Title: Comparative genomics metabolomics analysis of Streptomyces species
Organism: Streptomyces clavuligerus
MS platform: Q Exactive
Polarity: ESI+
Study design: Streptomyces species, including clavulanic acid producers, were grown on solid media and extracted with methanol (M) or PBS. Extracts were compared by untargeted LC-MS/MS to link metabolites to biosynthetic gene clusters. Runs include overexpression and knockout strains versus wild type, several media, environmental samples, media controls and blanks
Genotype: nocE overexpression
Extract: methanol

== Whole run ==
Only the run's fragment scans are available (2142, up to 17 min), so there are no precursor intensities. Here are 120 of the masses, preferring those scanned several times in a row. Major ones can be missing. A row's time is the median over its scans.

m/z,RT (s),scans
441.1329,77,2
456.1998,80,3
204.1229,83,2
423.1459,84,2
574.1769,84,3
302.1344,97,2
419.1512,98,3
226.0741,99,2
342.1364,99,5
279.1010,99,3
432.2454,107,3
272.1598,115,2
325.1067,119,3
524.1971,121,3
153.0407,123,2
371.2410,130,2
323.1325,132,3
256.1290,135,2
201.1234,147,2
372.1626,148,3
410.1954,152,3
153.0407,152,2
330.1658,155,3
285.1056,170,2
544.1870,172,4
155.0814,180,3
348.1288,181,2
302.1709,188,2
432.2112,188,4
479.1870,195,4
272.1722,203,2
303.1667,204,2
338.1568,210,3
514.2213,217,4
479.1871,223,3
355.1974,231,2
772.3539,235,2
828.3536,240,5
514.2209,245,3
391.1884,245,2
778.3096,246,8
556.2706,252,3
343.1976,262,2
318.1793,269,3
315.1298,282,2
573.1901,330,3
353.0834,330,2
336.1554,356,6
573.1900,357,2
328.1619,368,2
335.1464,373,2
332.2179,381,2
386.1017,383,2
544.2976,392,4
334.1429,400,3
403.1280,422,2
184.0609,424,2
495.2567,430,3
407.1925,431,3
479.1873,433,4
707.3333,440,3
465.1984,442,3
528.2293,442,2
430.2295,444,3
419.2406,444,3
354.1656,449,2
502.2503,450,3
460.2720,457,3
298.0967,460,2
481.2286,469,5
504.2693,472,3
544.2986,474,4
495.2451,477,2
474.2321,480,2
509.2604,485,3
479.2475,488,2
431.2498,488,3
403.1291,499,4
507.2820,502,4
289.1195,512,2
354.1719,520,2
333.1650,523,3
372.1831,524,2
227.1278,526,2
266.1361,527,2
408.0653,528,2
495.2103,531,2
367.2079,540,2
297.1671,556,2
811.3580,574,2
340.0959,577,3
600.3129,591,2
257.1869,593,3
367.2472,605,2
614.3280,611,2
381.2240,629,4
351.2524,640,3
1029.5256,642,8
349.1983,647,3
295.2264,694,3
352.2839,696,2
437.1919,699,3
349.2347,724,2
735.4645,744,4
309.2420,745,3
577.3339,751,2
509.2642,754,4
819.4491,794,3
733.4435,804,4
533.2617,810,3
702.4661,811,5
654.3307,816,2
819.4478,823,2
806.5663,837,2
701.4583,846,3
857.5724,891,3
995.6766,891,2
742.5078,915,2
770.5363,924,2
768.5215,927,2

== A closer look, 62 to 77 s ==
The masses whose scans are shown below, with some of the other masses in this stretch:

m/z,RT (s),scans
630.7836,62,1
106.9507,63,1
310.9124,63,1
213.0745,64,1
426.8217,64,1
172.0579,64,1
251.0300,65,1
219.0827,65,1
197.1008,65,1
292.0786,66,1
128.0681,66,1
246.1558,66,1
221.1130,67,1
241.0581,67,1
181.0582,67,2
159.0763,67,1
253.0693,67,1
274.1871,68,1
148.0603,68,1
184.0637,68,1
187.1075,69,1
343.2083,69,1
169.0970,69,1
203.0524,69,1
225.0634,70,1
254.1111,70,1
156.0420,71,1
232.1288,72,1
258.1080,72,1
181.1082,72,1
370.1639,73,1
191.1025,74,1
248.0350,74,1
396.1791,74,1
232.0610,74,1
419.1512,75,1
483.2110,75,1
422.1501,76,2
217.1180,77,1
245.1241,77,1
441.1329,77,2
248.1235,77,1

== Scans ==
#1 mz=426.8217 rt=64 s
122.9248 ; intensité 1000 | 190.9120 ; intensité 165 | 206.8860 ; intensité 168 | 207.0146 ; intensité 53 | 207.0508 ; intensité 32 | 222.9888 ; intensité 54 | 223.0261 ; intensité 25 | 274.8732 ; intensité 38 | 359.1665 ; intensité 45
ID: Likely inorganic or metal-containing ion.

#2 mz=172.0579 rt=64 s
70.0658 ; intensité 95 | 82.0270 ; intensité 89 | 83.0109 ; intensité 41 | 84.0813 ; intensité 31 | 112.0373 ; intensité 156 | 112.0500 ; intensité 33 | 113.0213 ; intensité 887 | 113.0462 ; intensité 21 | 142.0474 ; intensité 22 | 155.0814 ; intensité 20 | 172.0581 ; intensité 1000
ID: Ion C5H11NNaO4+, likely [M+Na]+ of C5H11NO4; structure open. Likely class: Organooxygen compounds.
Candidates for C5H11NO4 [M+Na]+, with the chance of each:
  0.08 3-amino-5-(hydroxymethyl)oxolane-2,4-diol, NC1C(O)OC(CO)C1O
  0.06 beta-lyxofuranosylamine, NC1OC(CO)C(O)C1O
  0.03 4-amino-4-deoxy-arabinopyranose, NC1COC(O)C(O)C1O
  0.83 none of these

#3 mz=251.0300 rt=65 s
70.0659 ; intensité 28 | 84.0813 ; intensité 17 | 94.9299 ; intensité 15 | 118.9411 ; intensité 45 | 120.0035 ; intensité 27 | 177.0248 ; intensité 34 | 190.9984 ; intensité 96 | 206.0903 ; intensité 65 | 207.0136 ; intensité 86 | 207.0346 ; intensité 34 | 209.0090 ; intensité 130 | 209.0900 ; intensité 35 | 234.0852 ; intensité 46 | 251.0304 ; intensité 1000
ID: Not annotated.

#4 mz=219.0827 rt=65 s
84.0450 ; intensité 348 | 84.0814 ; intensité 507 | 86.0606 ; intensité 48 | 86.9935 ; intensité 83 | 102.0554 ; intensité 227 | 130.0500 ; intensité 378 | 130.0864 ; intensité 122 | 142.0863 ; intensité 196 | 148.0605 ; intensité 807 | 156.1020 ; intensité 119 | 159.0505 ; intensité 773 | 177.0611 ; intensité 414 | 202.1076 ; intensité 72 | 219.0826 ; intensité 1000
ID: Unassigned.

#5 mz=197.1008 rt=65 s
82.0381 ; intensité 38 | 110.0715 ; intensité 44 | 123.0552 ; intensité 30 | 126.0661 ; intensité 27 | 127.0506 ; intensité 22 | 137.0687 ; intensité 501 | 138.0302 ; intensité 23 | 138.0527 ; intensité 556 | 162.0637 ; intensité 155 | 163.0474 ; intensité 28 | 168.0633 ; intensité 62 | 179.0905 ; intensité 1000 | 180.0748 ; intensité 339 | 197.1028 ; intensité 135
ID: Neutral formula C6H14N4O2 ([M+Na]+); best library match Arginine, SMILES N=C(N)NCCCC(N)C(=O)O.

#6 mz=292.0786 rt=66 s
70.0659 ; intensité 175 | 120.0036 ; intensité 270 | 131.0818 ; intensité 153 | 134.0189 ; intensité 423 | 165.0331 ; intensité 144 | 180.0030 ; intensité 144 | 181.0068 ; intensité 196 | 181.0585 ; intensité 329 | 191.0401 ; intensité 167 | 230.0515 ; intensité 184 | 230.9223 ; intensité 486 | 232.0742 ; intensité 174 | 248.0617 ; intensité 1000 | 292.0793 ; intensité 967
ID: Small ions: 131.0818 C5H11N2O2+.

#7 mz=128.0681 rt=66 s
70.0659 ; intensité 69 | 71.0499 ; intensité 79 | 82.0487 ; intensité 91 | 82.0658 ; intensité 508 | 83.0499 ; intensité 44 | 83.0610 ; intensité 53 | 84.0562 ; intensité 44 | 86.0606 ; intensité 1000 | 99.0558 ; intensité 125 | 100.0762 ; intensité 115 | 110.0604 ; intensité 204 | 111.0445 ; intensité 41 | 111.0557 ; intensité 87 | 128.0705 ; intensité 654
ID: Small ions: 99.0558 C4H7N2O+, 86.0606 C4H8NO+, 83.0610 C4H7N2+.

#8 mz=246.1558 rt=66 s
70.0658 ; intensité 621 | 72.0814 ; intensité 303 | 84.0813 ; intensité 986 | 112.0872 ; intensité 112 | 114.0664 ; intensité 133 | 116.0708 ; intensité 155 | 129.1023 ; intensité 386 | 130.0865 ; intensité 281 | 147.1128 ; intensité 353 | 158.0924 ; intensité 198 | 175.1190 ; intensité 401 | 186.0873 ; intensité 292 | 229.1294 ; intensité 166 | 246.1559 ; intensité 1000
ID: Peaks explained: 175.1190 C6H15N4O2+, 84.0813 C5H10N+, 70.0658 C4H8N+. Ion formula C9H20N5O3+; adduct and structure open. Likely class: Carboxylic acids and derivatives.

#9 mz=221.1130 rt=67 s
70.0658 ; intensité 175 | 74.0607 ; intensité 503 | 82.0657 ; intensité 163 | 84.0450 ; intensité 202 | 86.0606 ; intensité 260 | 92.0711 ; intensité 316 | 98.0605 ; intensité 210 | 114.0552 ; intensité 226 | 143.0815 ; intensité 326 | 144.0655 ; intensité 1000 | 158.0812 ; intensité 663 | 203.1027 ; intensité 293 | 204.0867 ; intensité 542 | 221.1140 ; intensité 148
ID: Peaks explained: 204.0867 C8H14NO5+, 158.0812 C7H12NO3+, 144.0655 C6H10NO3+. Ion C8H17N2O5+, likely [M+H]+ of C8H16N2O5; structure open.

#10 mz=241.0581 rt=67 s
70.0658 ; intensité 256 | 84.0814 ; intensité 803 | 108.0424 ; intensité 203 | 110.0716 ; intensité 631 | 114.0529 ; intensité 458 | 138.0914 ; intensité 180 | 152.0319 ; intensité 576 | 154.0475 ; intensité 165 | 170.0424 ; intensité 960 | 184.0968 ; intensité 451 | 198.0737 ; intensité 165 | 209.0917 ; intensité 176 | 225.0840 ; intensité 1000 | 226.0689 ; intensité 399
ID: Small ions: 110.0716 C5H8N3+, 84.0814 C5H10N+.

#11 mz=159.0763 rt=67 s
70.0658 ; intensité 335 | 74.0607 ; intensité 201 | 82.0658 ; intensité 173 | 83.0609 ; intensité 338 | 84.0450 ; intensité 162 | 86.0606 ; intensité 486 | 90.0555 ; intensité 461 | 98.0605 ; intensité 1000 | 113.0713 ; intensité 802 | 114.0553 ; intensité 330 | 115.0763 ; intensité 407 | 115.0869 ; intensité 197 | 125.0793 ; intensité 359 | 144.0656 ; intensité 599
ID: Assigned ions: 113.0713 C5H9N2O+, 98.0605 C5H8NO+, 90.0555 C3H8NO2+, 86.0606 C4H8NO+, 83.0609 C4H7N2+, 70.0658 C4H8N+. Ion C6H11N2O3+, likely [M+H]+ of C6H10N2O3; structure open.

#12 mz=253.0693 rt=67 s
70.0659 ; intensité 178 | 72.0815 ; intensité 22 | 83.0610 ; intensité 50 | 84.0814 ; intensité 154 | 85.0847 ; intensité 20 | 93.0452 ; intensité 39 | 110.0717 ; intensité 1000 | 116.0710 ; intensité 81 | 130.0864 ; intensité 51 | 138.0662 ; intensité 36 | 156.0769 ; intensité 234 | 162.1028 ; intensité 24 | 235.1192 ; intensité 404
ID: Small ions: 156.0769 C6H10N3O2+, 116.0710 C5H10NO2+, 110.0717 C5H8N3+, 83.0610 C4H7N2+.

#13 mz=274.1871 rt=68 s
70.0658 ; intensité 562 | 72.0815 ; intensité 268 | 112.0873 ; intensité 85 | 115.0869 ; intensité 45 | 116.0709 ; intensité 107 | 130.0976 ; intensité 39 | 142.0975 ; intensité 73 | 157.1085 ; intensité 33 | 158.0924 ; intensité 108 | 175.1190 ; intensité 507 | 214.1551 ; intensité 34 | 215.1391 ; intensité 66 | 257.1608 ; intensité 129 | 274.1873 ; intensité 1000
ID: Ion C11H24N5O3+, likely [M+H]+ of C11H23N5O3; structure open. Likely class: Carboxylic acids and derivatives.
Candidates for C11H23N5O3 [M+H]+, with the chance of each:
  0.20 Arg-Val, CC(C)C(NC(=O)C(N)CCCNC(=N)N)C(=O)O
  0.80 none of these

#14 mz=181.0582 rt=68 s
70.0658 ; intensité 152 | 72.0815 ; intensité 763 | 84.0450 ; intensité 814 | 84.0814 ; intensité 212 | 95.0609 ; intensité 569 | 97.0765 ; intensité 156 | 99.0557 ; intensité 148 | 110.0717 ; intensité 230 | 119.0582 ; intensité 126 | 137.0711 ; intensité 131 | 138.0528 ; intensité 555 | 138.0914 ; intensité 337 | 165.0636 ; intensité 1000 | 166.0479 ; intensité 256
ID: Elutes with scan 11, and the two masses fit one molecule, C6H10N2O3, as [M+H]+ there and [M+Na]+ here. The ion is then C6H10N2NaO3+.

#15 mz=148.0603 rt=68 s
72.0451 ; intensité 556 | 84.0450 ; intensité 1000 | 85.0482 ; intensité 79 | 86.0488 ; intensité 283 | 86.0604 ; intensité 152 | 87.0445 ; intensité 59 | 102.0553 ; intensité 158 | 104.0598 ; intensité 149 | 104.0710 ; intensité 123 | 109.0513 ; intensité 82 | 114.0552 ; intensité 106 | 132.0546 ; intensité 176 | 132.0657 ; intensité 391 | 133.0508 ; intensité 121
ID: Ion formula C5H10NO4+; adduct and structure open.

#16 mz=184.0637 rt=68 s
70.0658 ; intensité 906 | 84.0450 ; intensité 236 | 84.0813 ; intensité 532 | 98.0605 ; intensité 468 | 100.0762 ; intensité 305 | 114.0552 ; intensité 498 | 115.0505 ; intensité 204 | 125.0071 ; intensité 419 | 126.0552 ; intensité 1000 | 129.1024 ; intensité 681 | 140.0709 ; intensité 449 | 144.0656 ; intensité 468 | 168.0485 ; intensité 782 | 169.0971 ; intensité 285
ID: Tentative composition C5H14NO4S+. Another ion of the same compound would help confirm this. Some main peaks are unassigned, so the spectrum may be mixed.

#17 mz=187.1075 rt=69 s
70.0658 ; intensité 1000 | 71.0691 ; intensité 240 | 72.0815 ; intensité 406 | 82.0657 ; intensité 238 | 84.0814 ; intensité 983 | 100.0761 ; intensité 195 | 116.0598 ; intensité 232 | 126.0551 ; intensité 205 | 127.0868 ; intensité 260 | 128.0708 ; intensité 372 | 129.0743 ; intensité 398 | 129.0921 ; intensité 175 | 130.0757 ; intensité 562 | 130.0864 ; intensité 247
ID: Tentative composition C8H15N2O3+. May be an in-source fragment.

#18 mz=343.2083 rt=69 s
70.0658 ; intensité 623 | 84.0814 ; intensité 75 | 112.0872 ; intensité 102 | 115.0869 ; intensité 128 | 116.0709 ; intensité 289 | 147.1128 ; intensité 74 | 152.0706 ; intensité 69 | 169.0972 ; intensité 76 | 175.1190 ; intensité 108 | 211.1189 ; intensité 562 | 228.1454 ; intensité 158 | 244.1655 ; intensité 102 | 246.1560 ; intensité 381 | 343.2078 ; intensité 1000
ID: Ion C14H27N6O4+, likely [M+H]+ of C14H26N6O4; structure open. Likely class: Polypeptides.
Candidates for C14H26N6O4 [M+H]+, with the chance of each:
  0.44 Ala-Arg-Pro, CC(N)C(=O)NC(CCCN=C(N)N)C(=O)N1CCCC1C(=O)O
  0.56 none of these

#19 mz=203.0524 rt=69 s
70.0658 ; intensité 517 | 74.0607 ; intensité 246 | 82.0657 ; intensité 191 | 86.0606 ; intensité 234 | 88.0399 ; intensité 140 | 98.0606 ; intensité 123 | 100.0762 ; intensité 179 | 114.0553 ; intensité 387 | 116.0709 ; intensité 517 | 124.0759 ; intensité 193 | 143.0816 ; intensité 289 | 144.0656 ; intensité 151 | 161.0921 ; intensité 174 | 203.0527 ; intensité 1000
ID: Unassigned.

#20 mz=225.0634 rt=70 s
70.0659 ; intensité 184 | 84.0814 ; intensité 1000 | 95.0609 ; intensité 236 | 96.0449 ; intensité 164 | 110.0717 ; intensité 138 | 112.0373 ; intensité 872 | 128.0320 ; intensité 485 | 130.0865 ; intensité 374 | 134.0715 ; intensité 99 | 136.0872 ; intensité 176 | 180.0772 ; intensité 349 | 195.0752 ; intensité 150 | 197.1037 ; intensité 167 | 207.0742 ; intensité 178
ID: Tentative composition C8H14KN2O3+. Another ion of the same compound would help confirm this.

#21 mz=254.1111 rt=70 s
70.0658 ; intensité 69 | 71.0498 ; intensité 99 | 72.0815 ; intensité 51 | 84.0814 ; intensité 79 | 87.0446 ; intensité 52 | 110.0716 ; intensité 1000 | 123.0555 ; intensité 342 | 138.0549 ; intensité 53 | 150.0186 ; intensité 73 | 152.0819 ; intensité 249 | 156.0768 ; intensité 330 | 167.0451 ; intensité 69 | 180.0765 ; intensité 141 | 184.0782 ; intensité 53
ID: Ion C9H17N3NaO4+, likely [M+Na]+ of C9H17N3O4; structure open. Another ion of the same compound would help confirm this.

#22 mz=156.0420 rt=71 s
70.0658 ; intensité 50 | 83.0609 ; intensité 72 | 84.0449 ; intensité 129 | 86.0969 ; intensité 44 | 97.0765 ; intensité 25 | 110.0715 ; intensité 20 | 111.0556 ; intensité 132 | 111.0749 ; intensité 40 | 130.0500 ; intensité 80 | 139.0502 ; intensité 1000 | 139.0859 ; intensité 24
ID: Small ions: 84.0449 C4H6NO+.

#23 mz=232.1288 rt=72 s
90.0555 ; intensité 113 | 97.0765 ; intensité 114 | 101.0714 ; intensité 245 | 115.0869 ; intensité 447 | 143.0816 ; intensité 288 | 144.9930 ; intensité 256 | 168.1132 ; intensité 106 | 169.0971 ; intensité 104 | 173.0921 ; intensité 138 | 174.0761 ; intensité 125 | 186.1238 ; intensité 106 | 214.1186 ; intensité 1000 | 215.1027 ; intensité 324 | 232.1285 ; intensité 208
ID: Comes out with scan 21, and the two masses fit one molecule, C9H17N3O4, as [M+Na]+ there and [M+H]+ here. The ion is then C9H18N3O4+.

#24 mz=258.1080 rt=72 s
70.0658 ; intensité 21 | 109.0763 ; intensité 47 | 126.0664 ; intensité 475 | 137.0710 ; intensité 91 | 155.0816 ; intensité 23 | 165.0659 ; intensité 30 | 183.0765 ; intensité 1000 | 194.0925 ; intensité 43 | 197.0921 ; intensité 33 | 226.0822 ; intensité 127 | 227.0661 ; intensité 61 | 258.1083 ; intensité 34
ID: Level 4: C10H15N3O5 | [M+H]+.

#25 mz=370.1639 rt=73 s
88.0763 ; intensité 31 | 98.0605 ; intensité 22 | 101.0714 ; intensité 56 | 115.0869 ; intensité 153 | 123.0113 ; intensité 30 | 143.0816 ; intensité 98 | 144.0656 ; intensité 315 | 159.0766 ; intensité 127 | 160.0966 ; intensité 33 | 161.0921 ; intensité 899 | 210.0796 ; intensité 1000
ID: Small ions: 161.0921 C6H13N2O3+, 159.0766 C6H11N2O3+, 144.0656 C6H10NO3+, 143.0816 C6H11N2O2+, 115.0869 C5H11N2O+.

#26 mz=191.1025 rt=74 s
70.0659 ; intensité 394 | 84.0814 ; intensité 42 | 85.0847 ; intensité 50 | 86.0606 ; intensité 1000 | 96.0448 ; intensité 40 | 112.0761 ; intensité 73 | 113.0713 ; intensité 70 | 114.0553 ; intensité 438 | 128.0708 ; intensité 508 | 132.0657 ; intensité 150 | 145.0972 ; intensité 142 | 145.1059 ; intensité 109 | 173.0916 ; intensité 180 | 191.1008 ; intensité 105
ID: Fragments: 173.0916 C7H13N2O3+, 132.0657 C5H10NO3+, 128.0708 C6H10NO2+, 114.0553 C5H8NO2+, 86.0606 C4H8NO+, 70.0659 C4H8N+. Ion C7H15N2O4+, likely [M+H]+ of C7H14N2O4; structure open.

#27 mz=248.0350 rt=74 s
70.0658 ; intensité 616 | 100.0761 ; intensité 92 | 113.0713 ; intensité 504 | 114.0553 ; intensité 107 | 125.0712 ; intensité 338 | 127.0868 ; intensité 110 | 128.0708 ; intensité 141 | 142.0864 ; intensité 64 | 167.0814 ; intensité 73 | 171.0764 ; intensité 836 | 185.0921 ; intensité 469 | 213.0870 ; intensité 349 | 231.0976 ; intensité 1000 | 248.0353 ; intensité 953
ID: Small ions: 128.0708 C6H10NO2+, 125.0712 C6H9N2O+, 114.0553 C5H8NO2+, 113.0713 C5H9N2O+, 70.0658 C4H8N+.

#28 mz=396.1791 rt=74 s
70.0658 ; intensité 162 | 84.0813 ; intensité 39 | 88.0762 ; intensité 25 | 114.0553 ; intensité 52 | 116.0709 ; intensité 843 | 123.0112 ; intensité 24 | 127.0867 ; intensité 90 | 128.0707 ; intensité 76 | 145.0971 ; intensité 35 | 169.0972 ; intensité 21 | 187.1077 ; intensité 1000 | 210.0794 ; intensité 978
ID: Ranked ion formulas (unconfirmed): C15H30N3O7S+, score 0.26. Small ions: 128.0707 C6H10NO2+, 127.0867 C6H11N2O+, 116.0709 C5H10NO2+, 114.0553 C5H8NO2+, 70.0658 C4H8N+.

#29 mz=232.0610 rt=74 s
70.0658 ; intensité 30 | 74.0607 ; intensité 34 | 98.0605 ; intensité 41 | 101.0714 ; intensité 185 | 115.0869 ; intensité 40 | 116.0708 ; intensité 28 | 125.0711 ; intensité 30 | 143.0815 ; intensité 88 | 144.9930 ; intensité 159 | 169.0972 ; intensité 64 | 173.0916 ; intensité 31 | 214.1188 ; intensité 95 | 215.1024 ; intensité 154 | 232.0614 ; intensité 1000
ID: Ion formula C7H15NNaO4S+; adduct and structure open. This scan alone may not settle the call.

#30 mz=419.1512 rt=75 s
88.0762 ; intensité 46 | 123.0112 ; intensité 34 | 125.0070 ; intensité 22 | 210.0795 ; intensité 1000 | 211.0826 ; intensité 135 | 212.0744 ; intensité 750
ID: Ion formula C14H31N2O8S2+; adduct and structure open. Likely class: Oxazinanes.

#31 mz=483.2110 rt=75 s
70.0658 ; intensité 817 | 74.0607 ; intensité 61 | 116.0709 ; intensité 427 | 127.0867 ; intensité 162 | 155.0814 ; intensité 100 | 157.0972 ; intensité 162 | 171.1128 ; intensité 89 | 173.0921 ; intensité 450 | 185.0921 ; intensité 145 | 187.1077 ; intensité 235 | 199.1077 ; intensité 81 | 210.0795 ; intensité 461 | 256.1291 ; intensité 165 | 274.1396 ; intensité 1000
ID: Small ions: 173.0921 C7H13N2O3+, 157.0972 C7H13N2O2+, 127.0867 C6H11N2O+, 116.0709 C5H10NO2+, 70.0658 C4H8N+.

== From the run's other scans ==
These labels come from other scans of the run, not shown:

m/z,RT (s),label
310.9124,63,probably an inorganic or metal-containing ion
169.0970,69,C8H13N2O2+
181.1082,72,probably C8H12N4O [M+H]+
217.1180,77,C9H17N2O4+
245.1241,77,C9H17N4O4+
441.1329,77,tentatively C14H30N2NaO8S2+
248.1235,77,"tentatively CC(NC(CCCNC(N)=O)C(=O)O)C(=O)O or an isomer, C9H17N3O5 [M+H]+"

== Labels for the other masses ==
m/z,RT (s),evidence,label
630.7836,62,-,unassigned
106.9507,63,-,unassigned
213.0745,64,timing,probably [M+K]+ of the molecule that gives 197.1008 (putatively Arginine)
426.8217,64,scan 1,probably an inorganic or metal-containing ion
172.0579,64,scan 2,probably C5H11NO4 [M+Na]+
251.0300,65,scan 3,unassigned
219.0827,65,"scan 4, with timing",probably [M+2Na-H]+ of the molecule that gives 197.1008 (putatively Arginine)
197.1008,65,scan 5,"putatively Arginine, C6H14N4O2 [M+Na]+"
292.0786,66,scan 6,unassigned
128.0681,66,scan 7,unassigned
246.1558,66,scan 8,C9H20N5O3+
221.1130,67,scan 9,probably C8H16N2O5 [M+H]+
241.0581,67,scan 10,unassigned
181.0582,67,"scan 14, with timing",probably [M+Na]+ of the molecule that gives 159.0763 (C6H10N2O3)
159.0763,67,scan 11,probably C6H10N2O3 [M+H]+
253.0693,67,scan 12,unassigned
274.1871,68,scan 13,probably C11H23N5O3 [M+H]+
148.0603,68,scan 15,C5H10NO4+
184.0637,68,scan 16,tentatively C5H14NO4S+ (the spectrum may be mixed)
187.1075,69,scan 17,tentatively C8H15N2O3+
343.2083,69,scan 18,probably C14H26N6O4 [M+H]+
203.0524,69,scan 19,unassigned
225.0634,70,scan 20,tentatively C8H14KN2O3+
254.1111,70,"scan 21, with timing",probably [M+Na]+ of the molecule that gives 232.1288 (C9H17N3O4)
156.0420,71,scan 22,unassigned
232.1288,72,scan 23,probably C9H17N3O4 [M+H]+
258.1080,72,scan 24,probably C10H15N3O5 [M+H]+
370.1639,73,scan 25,unassigned
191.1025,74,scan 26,probably C7H14N2O4 [M+H]+
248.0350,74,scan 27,unassigned
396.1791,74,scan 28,unassigned
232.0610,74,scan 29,probably C7H15NNaO4S+
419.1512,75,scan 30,C14H31N2O8S2+
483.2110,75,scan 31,unassigned
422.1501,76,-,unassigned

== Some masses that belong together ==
- At 65 s, 3 masses probably come from one molecule, putatively Arginine (C6H14N4O2): 197.1008 [M+Na]+, 213.0745 [M+K]+ and 219.0827 [M+2Na-H]+.
- At 67 s, 2 masses probably come from one molecule, C6H10N2O3: 159.0763 [M+H]+ and 181.0582 [M+Na]+.
- At 72 s, 2 masses probably come from one molecule, C9H17N3O4: 232.1288 [M+H]+ and 254.1111 [M+Na]+.